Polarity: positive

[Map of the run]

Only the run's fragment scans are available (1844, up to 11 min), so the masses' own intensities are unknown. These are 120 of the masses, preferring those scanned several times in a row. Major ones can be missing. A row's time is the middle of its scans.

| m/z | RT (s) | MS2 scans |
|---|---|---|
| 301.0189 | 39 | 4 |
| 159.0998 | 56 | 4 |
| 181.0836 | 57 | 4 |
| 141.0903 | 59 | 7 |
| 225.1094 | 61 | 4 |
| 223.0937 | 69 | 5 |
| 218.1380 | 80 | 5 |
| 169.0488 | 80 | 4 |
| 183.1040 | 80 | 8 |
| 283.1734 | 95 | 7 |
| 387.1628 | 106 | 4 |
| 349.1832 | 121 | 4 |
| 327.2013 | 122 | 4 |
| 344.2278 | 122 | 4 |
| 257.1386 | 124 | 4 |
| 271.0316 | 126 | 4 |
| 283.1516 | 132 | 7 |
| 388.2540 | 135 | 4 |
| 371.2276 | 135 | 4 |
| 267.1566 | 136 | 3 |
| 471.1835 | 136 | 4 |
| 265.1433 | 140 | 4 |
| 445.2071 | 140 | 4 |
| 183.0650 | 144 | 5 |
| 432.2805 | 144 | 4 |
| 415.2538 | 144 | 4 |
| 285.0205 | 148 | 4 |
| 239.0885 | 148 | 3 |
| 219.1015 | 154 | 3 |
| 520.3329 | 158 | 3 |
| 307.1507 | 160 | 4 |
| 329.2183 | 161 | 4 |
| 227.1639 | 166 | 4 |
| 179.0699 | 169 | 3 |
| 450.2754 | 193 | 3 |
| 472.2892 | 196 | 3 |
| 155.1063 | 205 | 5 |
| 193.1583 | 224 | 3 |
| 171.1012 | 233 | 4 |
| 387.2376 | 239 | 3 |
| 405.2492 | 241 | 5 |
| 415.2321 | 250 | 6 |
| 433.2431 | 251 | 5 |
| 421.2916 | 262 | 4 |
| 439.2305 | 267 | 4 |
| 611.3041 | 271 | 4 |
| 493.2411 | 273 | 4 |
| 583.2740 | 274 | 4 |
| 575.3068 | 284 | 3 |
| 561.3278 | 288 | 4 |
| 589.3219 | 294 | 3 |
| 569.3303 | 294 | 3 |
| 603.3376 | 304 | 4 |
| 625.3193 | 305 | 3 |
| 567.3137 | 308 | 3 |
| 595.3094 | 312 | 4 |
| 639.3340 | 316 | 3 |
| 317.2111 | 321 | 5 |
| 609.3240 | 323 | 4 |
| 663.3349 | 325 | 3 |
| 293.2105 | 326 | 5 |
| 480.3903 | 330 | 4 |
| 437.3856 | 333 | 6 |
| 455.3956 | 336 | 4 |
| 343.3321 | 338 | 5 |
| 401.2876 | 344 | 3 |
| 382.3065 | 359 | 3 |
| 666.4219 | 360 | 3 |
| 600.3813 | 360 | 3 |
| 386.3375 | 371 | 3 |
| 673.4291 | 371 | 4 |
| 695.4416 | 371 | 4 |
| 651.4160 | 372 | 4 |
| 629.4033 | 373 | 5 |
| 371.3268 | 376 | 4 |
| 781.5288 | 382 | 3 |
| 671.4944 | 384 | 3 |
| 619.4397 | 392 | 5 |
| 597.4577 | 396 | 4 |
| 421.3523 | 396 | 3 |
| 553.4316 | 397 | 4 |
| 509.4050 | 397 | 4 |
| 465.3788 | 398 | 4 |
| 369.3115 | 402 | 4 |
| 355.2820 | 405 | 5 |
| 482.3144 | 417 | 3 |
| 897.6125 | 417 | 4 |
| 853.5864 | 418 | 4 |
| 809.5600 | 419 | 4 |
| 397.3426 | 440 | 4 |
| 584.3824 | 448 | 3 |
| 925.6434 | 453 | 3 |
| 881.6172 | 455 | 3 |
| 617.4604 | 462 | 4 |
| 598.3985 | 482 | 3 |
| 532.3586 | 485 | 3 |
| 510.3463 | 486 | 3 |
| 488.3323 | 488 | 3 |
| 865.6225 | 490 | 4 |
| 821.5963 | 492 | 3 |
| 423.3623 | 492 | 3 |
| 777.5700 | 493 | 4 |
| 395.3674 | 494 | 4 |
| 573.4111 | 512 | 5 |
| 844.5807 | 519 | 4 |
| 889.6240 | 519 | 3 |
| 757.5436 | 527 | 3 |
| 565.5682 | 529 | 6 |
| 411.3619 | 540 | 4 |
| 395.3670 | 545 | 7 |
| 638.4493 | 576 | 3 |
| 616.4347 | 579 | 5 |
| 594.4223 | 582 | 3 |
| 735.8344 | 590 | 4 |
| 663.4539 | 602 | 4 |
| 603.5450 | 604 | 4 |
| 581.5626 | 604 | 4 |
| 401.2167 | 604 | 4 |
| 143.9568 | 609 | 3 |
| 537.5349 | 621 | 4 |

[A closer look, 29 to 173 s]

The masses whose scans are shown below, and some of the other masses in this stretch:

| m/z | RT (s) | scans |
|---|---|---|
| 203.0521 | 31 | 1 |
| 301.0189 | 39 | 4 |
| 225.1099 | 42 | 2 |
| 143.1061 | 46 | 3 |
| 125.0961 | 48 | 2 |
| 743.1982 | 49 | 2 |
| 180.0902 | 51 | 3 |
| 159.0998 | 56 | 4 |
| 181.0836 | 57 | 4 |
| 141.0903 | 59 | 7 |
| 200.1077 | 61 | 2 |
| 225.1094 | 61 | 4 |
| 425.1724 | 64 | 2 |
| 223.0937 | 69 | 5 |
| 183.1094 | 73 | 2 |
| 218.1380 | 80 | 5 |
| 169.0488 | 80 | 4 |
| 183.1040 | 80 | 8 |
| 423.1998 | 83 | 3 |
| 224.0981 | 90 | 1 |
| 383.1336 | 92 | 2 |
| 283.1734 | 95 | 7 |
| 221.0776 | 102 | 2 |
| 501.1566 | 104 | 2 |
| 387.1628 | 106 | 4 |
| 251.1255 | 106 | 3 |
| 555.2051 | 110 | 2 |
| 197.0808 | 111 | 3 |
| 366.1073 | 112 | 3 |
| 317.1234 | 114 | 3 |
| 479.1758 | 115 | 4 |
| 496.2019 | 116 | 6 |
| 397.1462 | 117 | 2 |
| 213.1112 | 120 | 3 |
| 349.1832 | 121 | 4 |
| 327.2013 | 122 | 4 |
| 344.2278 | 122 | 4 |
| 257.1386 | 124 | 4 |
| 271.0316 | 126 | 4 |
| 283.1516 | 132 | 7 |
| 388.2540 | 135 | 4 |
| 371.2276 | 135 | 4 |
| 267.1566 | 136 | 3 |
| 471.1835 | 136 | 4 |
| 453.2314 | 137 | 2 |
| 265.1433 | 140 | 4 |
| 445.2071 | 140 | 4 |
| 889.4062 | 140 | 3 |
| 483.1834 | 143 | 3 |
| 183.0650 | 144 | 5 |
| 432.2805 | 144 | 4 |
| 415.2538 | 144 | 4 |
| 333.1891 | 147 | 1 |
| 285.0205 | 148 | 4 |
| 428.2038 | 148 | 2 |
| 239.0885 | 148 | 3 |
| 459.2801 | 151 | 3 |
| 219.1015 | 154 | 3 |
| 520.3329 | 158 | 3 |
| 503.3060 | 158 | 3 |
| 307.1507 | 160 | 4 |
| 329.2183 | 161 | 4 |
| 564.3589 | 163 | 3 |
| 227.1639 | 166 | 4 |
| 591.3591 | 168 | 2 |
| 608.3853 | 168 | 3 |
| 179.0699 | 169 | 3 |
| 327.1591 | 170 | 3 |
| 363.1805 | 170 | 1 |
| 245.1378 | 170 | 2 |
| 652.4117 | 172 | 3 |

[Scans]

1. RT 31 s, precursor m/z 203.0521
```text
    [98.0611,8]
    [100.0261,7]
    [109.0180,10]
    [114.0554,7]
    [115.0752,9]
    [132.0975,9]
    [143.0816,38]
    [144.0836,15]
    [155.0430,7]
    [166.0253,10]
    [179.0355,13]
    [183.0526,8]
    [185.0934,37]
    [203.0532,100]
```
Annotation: Unknown.

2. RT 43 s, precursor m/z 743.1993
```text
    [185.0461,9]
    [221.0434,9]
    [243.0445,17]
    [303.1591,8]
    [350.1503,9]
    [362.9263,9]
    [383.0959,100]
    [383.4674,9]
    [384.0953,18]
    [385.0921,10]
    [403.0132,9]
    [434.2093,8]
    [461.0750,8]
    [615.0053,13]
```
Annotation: Assigned product ions: 403.0132 C14H11O14+, 385.0921 C20H17O8+, 303.1591 C18H23O4+, 221.0434 C11H9O5+. Best ion formula, uncertain: C30H40NaO20+. Confidence 0.62.

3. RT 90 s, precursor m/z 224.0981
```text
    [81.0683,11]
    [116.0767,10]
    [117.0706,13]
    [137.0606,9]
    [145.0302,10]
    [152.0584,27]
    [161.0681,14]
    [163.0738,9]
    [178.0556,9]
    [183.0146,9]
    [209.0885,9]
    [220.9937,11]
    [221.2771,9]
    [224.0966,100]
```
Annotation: Precursor loses C2H6O to 178.0556.

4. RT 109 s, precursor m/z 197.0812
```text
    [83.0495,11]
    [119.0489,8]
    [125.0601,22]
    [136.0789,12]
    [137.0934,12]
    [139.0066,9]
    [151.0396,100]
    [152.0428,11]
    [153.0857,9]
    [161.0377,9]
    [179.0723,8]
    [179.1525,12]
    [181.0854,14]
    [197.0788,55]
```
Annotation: Precursor loses C2H6O to 151.0396. Small ions: 125.0601 C7H9O2+, 83.0495 C5H7O+.

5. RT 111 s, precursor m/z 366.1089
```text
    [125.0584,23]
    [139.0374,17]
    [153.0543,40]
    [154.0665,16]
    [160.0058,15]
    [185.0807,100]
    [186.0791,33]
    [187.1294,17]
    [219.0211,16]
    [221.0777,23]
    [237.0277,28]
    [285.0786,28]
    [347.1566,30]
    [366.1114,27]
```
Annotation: Small ions: 153.0543 C8H9O3+.

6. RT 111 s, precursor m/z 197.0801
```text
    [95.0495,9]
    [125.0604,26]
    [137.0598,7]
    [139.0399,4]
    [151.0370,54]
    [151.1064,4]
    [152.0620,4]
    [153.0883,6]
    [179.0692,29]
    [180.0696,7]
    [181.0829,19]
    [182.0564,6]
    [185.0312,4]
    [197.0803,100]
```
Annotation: Precursor loses H2O to 179.0692, C2H6O to 151.0370, C2H4O2 to 137.0598. The ion is C10H13O4+. This scan alone may not settle the call.

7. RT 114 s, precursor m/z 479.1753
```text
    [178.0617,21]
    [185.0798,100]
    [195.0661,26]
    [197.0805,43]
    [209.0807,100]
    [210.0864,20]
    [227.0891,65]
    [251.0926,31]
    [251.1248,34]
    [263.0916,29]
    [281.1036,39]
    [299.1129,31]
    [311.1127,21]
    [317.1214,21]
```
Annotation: Precursor loses C6H10O5 to 317.1214, C6H12O6 to 299.1129. Likely Kelampayoside A, COc1cc(OC2OC(COC3OCC(O)(CO)C3O)C(O)C(O)C2O)cc(OC)c1OC or a close isomer (C20H30O13, [M+H]+). Confidence 0.86. Class: Organooxygen compounds.
Chance of each structure for C20H30O13 [M+H]+:
- Kelampayoside A, COc1cc(OC2OC(COC3OCC(O)(CO)C3O)C(O)C(O)C2O)cc(OC)c1OC: 0.23
- COc1cc(OC2OC(COC3OCC(O)C(O)C3O)C(O)C(O)C2O)cc(OC)c1OC: 0.03
- something else: 0.74

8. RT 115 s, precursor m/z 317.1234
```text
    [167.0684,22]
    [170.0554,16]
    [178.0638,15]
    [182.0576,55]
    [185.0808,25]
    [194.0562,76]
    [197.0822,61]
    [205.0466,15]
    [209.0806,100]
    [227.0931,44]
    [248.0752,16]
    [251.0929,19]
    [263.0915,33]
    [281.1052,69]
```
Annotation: Precursor loses 3 H2O to 263.0915, C5H8O4 to 185.0808. Best ion formula, uncertain: C14H21O8+. This scan alone may not settle the call.

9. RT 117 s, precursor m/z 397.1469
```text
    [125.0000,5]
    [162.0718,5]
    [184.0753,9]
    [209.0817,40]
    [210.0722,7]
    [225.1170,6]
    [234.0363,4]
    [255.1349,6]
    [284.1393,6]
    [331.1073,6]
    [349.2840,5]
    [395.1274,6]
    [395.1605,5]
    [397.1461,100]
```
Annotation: Best ion formula, uncertain: C17H26NaO9+. This scan alone may not settle the call.

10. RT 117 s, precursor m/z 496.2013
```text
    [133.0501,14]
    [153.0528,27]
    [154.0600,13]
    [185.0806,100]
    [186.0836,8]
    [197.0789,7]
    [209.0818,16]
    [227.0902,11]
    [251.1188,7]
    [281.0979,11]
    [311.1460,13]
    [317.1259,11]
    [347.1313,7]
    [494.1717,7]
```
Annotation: Comes out with scan 7, and the two masses fit one molecule, C20H30O13, as [M+H]+ there and [M+NH4]+ here. That would make the ion C20H34NO13+.
Chance of each structure for C20H30O13 [M+NH4]+:
- COc1cc(OC2OC(COC3OCC(O)C(O)C3O)C(O)C(O)C2O)cc(OC)c1OC: 0.14
- COc1cc(OC2OC(COC3OC(CO)C(O)C3O)C(O)C(O)C2O)cc(OC)c1OC: 0.09
- Kelampayoside A, COc1cc(OC2OC(COC3OCC(O)(CO)C3O)C(O)C(O)C2O)cc(OC)c1OC: 0.04
- something else: 0.73

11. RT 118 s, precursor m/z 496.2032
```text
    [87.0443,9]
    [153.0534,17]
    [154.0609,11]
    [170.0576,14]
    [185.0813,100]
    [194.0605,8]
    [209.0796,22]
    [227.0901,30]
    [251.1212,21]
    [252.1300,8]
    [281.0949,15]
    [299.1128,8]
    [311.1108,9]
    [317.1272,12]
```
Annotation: Appears at about the same time as scan 7, and the two masses fit one molecule, C20H30O13, as [M+H]+ there and [M+NH4]+ here. So this ion is probably C20H34NO13+.
Chance of each structure for C20H30O13 [M+NH4]+:
- COc1cc(OC2OC(COC3OCC(O)C(O)C3O)C(O)C(O)C2O)cc(OC)c1OC: 0.13
- COc1cc(OC2OC(COC3OC(CO)C(O)C3O)C(O)C(O)C2O)cc(OC)c1OC: 0.08
- Kelampayoside A, COc1cc(OC2OC(COC3OCC(O)(CO)C3O)C(O)C(O)C2O)cc(OC)c1OC: 0.08
- something else: 0.71

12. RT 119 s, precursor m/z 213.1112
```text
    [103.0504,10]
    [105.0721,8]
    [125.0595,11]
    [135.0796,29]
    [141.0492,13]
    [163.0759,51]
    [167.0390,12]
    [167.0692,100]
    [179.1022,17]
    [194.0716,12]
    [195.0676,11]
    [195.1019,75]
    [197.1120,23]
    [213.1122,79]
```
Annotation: Precursor loses C2H6O to 167.0692. [M+H]+ of C11H16O4; best candidate, uncertain: 4-(3-hydroxypropyl)-2,6-dimethoxyphenol, COc1cc(CCCO)cc(OC)c1O. Confidence 0.58. Class: Phenols. This scan alone may not settle the call.
Chance of each structure for C11H16O4 [M+H]+:
- 4-(3-hydroxypropyl)-2,6-dimethoxyphenol, COc1cc(CCCO)cc(OC)c1O: 0.58
- something else: 0.42

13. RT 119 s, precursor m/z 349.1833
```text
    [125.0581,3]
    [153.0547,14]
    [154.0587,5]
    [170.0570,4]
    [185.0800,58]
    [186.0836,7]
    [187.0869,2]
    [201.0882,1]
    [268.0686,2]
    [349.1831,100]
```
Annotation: [M+Na]+ of C14H30O8; best candidate, uncertain: heptaethylene glycol, OCCOCCOCCOCCOCCOCCOCCO. Another ion of the same compound would help confirm this. Confidence 0.54.

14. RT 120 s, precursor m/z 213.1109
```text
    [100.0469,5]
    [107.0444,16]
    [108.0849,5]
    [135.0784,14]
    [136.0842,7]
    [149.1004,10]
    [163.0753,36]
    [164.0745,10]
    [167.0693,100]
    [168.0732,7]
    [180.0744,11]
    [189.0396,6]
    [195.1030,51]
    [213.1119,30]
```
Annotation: Precursor loses C2H6O to 167.0693. [M+H]+ of C11H16O4; best candidate, uncertain: 4-(3-hydroxypropyl)-2,6-dimethoxyphenol, COc1cc(CCCO)cc(OC)c1O. Confidence 0.53. Class: Phenols. This scan alone may not settle the call.
Chance of each structure for C11H16O4 [M+H]+:
- 4-(3-hydroxypropyl)-2,6-dimethoxyphenol, COc1cc(CCCO)cc(OC)c1O: 0.53
- something else: 0.47

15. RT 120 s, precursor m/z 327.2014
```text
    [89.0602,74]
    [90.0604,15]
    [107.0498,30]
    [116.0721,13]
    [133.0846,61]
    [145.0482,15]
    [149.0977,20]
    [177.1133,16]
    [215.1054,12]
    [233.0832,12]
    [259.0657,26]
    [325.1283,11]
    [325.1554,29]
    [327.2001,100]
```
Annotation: Appears at about the same time as scan 13, and the two masses fit one molecule, C14H30O8, as [M+Na]+ there and [M+H]+ here. [M+H]+ of C14H30O8; best candidate, uncertain: heptaethylene glycol, OCCOCCOCCOCCOCCOCCOCCO.

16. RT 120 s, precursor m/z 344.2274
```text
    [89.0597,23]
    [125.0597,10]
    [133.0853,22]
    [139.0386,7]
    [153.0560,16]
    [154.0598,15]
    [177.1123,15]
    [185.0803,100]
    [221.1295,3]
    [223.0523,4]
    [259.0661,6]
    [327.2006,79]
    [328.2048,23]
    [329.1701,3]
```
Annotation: Elutes with scan 13, and together they fit one molecule, C14H30O8, as [M+Na]+ there and [M+NH4]+ here. Precursor loses NH3 to 327.2006. [M+NH4]+ of C14H30O8, probably heptaethylene glycol, OCCOCCOCCOCCOCCOCCOCCO. Confidence 0.88.
Chance of each structure for C14H30O8 [M+NH4]+:
- heptaethylene glycol, OCCOCCOCCOCCOCCOCCOCCO: 0.88
- something else: 0.12

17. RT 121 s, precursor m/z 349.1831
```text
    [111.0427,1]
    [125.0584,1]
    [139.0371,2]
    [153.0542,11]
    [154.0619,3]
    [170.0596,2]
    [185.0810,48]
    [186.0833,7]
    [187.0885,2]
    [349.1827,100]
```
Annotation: Appears at about the same time as scan 16, and the two masses fit one molecule, C14H30O8, as [M+NH4]+ there and [M+Na]+ here. [M+Na]+ of C14H30O8; best candidate, uncertain: heptaethylene glycol, OCCOCCOCCOCCOCCOCCOCCO. Another ion of the same compound would help confirm this. Confidence 0.60.

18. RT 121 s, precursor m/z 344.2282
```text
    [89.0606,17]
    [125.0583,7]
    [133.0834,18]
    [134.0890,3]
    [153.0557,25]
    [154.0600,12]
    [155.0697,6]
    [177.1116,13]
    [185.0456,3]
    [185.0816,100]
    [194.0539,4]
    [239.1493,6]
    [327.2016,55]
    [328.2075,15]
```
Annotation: Elutes with scan 13, and the two masses fit one molecule, C14H30O8, as [M+Na]+ there and [M+NH4]+ here. The ion is then C14H34NO8+.

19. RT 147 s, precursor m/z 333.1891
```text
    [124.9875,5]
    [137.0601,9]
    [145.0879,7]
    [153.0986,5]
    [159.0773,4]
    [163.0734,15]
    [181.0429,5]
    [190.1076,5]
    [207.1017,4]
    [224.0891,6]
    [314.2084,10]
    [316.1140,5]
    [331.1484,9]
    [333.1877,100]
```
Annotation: Small ions: 137.0601 C8H9O2+.

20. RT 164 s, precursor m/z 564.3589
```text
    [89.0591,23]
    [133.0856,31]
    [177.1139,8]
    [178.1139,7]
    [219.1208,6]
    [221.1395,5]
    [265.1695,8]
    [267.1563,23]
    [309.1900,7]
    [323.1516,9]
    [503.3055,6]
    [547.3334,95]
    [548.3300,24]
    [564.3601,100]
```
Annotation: Precursor loses NH3 to 547.3334. Assigned product ions: 547.3334 C24H51O13+, 309.1900 C14H29O7+, 133.0856 C6H13O3+, 89.0591 C4H9O2+. [M+NH4]+ of C24H50O13, probably dodecaethylene glycol, OCCOCCOCCOCCOCCOCCOCCOCCOCCOCCOCCOCCO. Confidence 0.82.
Chance of each structure for C24H50O13 [M+NH4]+:
- dodecaethylene glycol, OCCOCCOCCOCCOCCOCCOCCOCCOCCOCCOCCOCCO: 0.82
- something else: 0.18

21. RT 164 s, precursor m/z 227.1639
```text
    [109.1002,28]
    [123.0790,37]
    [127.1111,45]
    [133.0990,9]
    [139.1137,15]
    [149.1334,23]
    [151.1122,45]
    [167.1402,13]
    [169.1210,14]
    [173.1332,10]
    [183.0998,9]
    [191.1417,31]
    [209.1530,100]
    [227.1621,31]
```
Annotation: Precursor loses H2O to 209.1530, 2 H2O to 191.1417. C13H23O3+; most likely C13H22O3 as [M+H]+. No structure assigned. This scan alone may not settle the call. Confidence 0.90.

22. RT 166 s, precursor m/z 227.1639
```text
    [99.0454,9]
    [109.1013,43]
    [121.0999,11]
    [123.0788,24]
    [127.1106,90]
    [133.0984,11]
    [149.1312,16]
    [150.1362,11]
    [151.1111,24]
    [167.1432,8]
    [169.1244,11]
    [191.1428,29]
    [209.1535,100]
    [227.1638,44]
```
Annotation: Precursor loses H2O to 209.1535, 2 H2O to 191.1428. C13H23O3+; most likely C13H22O3 as [M+H]+. No structure assigned. Confidence 0.88.
Chance of each structure for C13H22O3 [M+H]+:
- 6,6-dimethyl-2,5,10-undecanetrione, CC(=O)CCCC(C)(C)C(=O)CCC(C)=O: 0.19
- something else: 0.81

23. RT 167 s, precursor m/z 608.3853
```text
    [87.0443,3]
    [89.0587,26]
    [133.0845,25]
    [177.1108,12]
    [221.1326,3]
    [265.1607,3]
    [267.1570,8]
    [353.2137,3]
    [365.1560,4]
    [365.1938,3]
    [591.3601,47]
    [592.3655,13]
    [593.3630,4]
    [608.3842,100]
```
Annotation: [M+NH4]+ of C26H54O14, probably HO-PEG13-OH, OCCOCCOCCOCCOCCOCCOCCOCCOCCOCCOCCOCCOCCO. Confidence 0.84.
Chance of each structure for C26H54O14 [M+NH4]+:
- HO-PEG13-OH, OCCOCCOCCOCCOCCOCCOCCOCCOCCOCCOCCOCCOCCO: 0.84
- something else: 0.16

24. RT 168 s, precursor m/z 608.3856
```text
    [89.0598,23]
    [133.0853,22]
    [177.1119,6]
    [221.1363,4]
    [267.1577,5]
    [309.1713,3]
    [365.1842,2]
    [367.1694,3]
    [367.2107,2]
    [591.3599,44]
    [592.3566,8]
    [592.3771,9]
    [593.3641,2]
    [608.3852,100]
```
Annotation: Precursor loses NH3 to 591.3599. Assigned product ions: 591.3599 C26H55O14+, 133.0853 C6H13O3+, 89.0598 C4H9O2+. [M+NH4]+ of C26H54O14, probably HO-PEG13-OH, OCCOCCOCCOCCOCCOCCOCCOCCOCCOCCOCCOCCOCCO. Confidence 0.82.
Chance of each structure for C26H54O14 [M+NH4]+:
- HO-PEG13-OH, OCCOCCOCCOCCOCCOCCOCCOCCOCCOCCOCCOCCOCCO: 0.82
- something else: 0.18

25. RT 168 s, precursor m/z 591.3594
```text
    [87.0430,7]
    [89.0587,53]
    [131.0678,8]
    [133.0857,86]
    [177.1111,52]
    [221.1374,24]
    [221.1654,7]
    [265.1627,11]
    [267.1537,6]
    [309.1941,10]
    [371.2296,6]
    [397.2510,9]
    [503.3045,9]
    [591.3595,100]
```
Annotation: Appears at about the same time as scan 23, and the two masses fit one molecule, C26H54O14, as [M+NH4]+ there and [M+H]+ here. [M+H]+ of C26H54O14, probably HO-PEG13-OH, OCCOCCOCCOCCOCCOCCOCCOCCOCCOCCOCCOCCOCCO. This scan alone may not settle the call. Confidence 0.79.
Chance of each structure for C26H54O14 [M+H]+:
- HO-PEG13-OH, OCCOCCOCCOCCOCCOCCOCCOCCOCCOCCOCCOCCOCCO: 0.79
- something else: 0.21

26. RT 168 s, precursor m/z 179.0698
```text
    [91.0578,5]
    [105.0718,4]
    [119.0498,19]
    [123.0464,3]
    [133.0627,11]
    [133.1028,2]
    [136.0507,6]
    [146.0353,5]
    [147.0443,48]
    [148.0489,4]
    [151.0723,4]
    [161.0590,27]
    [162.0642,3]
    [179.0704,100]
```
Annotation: Precursor loses H2O to 161.0590, CH4O to 147.0443. [M+H]+ of C10H10O3; best candidate, uncertain: Coniferyl aldehyde, COc1cc(C=CC=O)ccc1O. This scan alone may not settle the call. Confidence 0.67.
Chance of each structure for C10H10O3 [M+H]+:
- Coniferyl aldehyde, COc1cc(C=CC=O)ccc1O: 0.67
- 3-(3-hydroxy-4-methoxyphenyl)prop-2-enal, COc1ccc(C=CC=O)cc1O: 0.04
- something else: 0.29

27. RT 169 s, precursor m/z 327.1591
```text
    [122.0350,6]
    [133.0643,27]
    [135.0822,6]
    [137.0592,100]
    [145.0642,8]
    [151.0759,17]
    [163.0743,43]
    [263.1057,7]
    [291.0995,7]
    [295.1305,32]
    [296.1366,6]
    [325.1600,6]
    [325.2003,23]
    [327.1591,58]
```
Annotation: The ion is C20H23O4+. This scan alone may not settle the call. Confidence 0.97.

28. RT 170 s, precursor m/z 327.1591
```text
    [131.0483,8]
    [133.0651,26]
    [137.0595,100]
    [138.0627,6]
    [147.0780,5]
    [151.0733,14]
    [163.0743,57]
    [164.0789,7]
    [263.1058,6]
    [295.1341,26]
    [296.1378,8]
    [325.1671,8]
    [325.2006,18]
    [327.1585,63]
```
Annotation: The ion is C20H23O4+. This scan alone may not settle the call. Confidence 0.98.
Chance of each structure for C20H26O6 [M+H-2H2O]+:
- Secoisolariciresinol, COc1cc(CC(CO)C(CO)Cc2ccc(O)c(OC)c2)ccc1O: 0.23
- something else: 0.77

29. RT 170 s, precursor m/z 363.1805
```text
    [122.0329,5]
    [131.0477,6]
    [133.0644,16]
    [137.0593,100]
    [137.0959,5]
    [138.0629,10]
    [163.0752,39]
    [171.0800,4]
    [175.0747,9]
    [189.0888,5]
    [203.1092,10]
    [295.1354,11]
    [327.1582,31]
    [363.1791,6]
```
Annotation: Precursor loses 2 H2O to 327.1582. Assigned ions: 327.1582 C20H23O4+, 163.0752 C10H11O2+, 137.0593 C8H9O2+. [M+H]+ of C20H26O6, probably Secoisolariciresinol, COc1cc(CC(CO)C(CO)Cc2ccc(O)c(OC)c2)ccc1O. Confidence 0.88. Class: Dibenzylbutane lignans.
Chance of each structure for C20H26O6 [M+H]+:
- Secoisolariciresinol, COc1cc(CC(CO)C(CO)Cc2ccc(O)c(OC)c2)ccc1O: 0.88
- something else: 0.12

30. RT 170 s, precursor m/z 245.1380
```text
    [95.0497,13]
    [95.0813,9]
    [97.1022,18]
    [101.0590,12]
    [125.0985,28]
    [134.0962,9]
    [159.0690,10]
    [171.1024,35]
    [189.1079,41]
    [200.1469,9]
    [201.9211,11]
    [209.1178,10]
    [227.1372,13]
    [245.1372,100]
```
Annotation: The ion is C12H21O5+. This scan alone may not settle the call.

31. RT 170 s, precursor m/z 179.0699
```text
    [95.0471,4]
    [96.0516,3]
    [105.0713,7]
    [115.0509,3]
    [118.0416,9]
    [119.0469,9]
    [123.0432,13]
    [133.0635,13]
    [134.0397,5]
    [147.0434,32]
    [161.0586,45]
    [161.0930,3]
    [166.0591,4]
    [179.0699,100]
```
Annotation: Precursor loses H2O to 161.0586, CH4O to 147.0434, CH2O2 to 133.0635. Likely Coniferyl aldehyde, COc1cc(C=CC=O)ccc1O or a close isomer (C10H10O3, [M+H]+). Confidence 0.73. Class: Phenols. This scan alone may not settle the call.
Chance of each structure for C10H10O3 [M+H]+:
- Coniferyl aldehyde, COc1cc(C=CC=O)ccc1O: 0.45
- 3-(3-hydroxy-4-methoxyphenyl)prop-2-enal, COc1ccc(C=CC=O)cc1O: 0.07
- 3-(2-hydroxy-3-methoxyphenyl)prop-2-enal, COc1cccc(C=CC=O)c1O: 0.04
- something else: 0.44

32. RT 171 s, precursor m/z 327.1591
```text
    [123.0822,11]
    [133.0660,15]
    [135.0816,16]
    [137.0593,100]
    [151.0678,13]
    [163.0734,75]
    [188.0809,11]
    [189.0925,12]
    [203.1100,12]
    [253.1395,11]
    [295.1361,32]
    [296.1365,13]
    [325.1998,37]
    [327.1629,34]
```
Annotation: Comes out with scan 29, and together they fit one molecule, C20H26O6, as [M+H]+ there and [M+H-2H2O]+ here. So this ion is probably C20H23O4+.

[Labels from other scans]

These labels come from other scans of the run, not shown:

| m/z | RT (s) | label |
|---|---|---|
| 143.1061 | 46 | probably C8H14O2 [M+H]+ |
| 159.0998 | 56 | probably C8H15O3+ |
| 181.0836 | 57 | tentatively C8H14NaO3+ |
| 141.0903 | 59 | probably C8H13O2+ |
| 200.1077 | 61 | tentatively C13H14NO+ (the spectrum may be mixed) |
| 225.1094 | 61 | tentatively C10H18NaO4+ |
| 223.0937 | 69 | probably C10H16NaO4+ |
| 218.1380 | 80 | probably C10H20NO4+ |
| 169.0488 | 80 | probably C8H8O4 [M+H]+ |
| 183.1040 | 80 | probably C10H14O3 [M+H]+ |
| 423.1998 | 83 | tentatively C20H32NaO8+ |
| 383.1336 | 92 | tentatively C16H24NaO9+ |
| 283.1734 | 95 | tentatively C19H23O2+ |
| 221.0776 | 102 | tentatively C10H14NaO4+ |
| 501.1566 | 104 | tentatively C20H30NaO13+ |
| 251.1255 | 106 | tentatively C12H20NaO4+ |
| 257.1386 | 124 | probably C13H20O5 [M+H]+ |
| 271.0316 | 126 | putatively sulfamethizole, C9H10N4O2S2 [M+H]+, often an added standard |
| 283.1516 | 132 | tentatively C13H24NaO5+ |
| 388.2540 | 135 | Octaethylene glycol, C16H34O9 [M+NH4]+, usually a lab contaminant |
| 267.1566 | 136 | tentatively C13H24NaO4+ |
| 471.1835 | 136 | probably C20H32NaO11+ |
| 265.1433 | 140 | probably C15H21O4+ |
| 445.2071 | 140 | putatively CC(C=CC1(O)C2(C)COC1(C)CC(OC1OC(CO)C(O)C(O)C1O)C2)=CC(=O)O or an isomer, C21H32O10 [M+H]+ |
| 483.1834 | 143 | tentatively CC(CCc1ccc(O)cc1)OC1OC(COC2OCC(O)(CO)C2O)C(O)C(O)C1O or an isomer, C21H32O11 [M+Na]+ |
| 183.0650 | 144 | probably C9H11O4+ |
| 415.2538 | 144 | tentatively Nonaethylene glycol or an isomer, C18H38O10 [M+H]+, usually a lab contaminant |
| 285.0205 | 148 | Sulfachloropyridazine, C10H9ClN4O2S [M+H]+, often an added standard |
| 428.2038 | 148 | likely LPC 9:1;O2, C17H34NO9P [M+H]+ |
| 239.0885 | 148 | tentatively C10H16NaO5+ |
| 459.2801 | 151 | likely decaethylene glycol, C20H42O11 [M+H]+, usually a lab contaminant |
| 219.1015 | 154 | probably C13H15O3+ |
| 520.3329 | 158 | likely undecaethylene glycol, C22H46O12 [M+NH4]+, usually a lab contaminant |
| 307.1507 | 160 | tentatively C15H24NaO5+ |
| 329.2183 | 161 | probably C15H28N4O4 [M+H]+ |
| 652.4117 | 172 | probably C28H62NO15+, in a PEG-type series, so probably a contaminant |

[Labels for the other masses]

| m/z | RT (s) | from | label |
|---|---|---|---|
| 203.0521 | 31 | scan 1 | unknown |
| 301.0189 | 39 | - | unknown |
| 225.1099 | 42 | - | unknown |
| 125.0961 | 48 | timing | probably [M+H-H2O]+ of the molecule that gives 143.1061 (C8H14O2) |
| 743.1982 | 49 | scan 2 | tentatively C30H40NaO20+ |
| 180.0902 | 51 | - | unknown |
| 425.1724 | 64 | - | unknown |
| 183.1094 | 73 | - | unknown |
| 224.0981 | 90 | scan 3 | unknown |
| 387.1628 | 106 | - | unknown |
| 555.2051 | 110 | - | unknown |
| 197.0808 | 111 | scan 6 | probably C10H13O4+ |
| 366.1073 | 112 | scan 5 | unknown |
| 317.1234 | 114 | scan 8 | tentatively C14H21O8+ |
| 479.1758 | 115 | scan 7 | likely Kelampayoside A or an isomer, C20H30O13 [M+H]+ |
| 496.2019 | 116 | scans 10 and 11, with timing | probably [M+NH4]+ of the molecule that gives 479.1758 (likely Kelampayoside A or an isomer) |
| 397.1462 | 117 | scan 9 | tentatively C17H26NaO9+ |
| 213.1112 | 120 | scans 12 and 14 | tentatively 4-(3-hydroxypropyl)-2,6-dimethoxyphenol, C11H16O4 [M+H]+ |
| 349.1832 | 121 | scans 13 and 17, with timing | probably [M+Na]+ of the molecule that gives 344.2278 (likely heptaethylene glycol), usually a lab contaminant |
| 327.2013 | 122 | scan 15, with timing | probably [M+H]+ of the molecule that gives 344.2278 (likely heptaethylene glycol), usually a lab contaminant |
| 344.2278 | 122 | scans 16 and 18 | likely heptaethylene glycol, C14H30O8 [M+NH4]+, usually a lab contaminant |
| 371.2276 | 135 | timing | probably [M+H]+ of the molecule that gives 388.2540 (Octaethylene glycol), usually a lab contaminant |
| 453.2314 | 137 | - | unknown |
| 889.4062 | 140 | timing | probably [2M+H]+ of the molecule that gives 445.2071 (C21H32O10) |
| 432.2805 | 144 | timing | probably [M+NH4]+ of the molecule that gives 415.2538 (tentatively Nonaethylene glycol or an isomer), usually a lab contaminant |
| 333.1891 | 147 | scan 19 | unknown |
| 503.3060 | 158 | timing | probably [M+H]+ of the molecule that gives 520.3329 (likely undecaethylene glycol), usually a lab contaminant |
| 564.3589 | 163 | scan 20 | likely dodecaethylene glycol, C24H50O13 [M+NH4]+, usually a lab contaminant |
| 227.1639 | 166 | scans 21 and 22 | probably C13H22O3 [M+H]+ |
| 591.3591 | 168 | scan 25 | likely HO-PEG13-OH, C26H54O14 [M+H]+, usually a lab contaminant |
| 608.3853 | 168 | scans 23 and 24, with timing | probably [M+NH4]+ of the molecule that gives 591.3591 (likely HO-PEG13-OH), usually a lab contaminant |
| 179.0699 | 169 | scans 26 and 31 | likely Coniferyl aldehyde or an isomer, C10H10O3 [M+H]+ |
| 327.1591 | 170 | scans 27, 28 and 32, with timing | probably [M+H-2H2O]+ of the molecule that gives 363.1805 (likely Secoisolariciresinol) |
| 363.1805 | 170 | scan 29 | likely Secoisolariciresinol, C20H26O6 [M+H]+ |
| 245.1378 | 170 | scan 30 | probably C12H21O5+ |

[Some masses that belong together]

- At 46 s, 2 masses probably come from one molecule, C8H14O2: 143.1061 [M+H]+ and 125.0961 [M+H-H2O]+.
- At 115 s, 2 masses probably come from one molecule, likely Kelampayoside A or an isomer (C20H30O13): 479.1758 [M+H]+ and 496.2019 [M+NH4]+.
- At 122 s, 3 masses probably come from one molecule, likely heptaethylene glycol (C14H30O8), usually a lab contaminant: 344.2278 [M+NH4]+, 327.2013 [M+H]+ and 349.1832 [M+Na]+.
- At 135 s, 2 masses probably come from one molecule, Octaethylene glycol (C16H34O9), usually a lab contaminant: 388.2540 [M+NH4]+ and 371.2276 [M+H]+.
- At 140 s, 2 masses probably come from one molecule, putatively CC(C=CC1(O)C2(C)COC1(C)CC(OC1OC(CO)C(O)C(O)C1O)C2)=CC(=O)O or an isomer (C21H32O10): 445.2071 [M+H]+ and 889.4062 [2M+H]+.
- At 144 s, 2 masses probably come from one molecule, tentatively Nonaethylene glycol or an isomer (C18H38O10), usually a lab contaminant: 415.2538 [M+H]+ and 432.2805 [M+NH4]+.
- At 158 s, 2 masses probably come from one molecule, likely undecaethylene glycol (C22H46O12), usually a lab contaminant: 520.3329 [M+NH4]+ and 503.3060 [M+H]+.
- At 168 s, 2 masses probably come from one molecule, likely HO-PEG13-OH (C26H54O14), usually a lab contaminant: 591.3591 [M+H]+ and 608.3853 [M+NH4]+.
- At 170 s, 2 masses probably come from one molecule, likely Secoisolariciresinol (C20H26O6): 363.1805 [M+H]+ and 327.1591 [M+H-2H2O]+.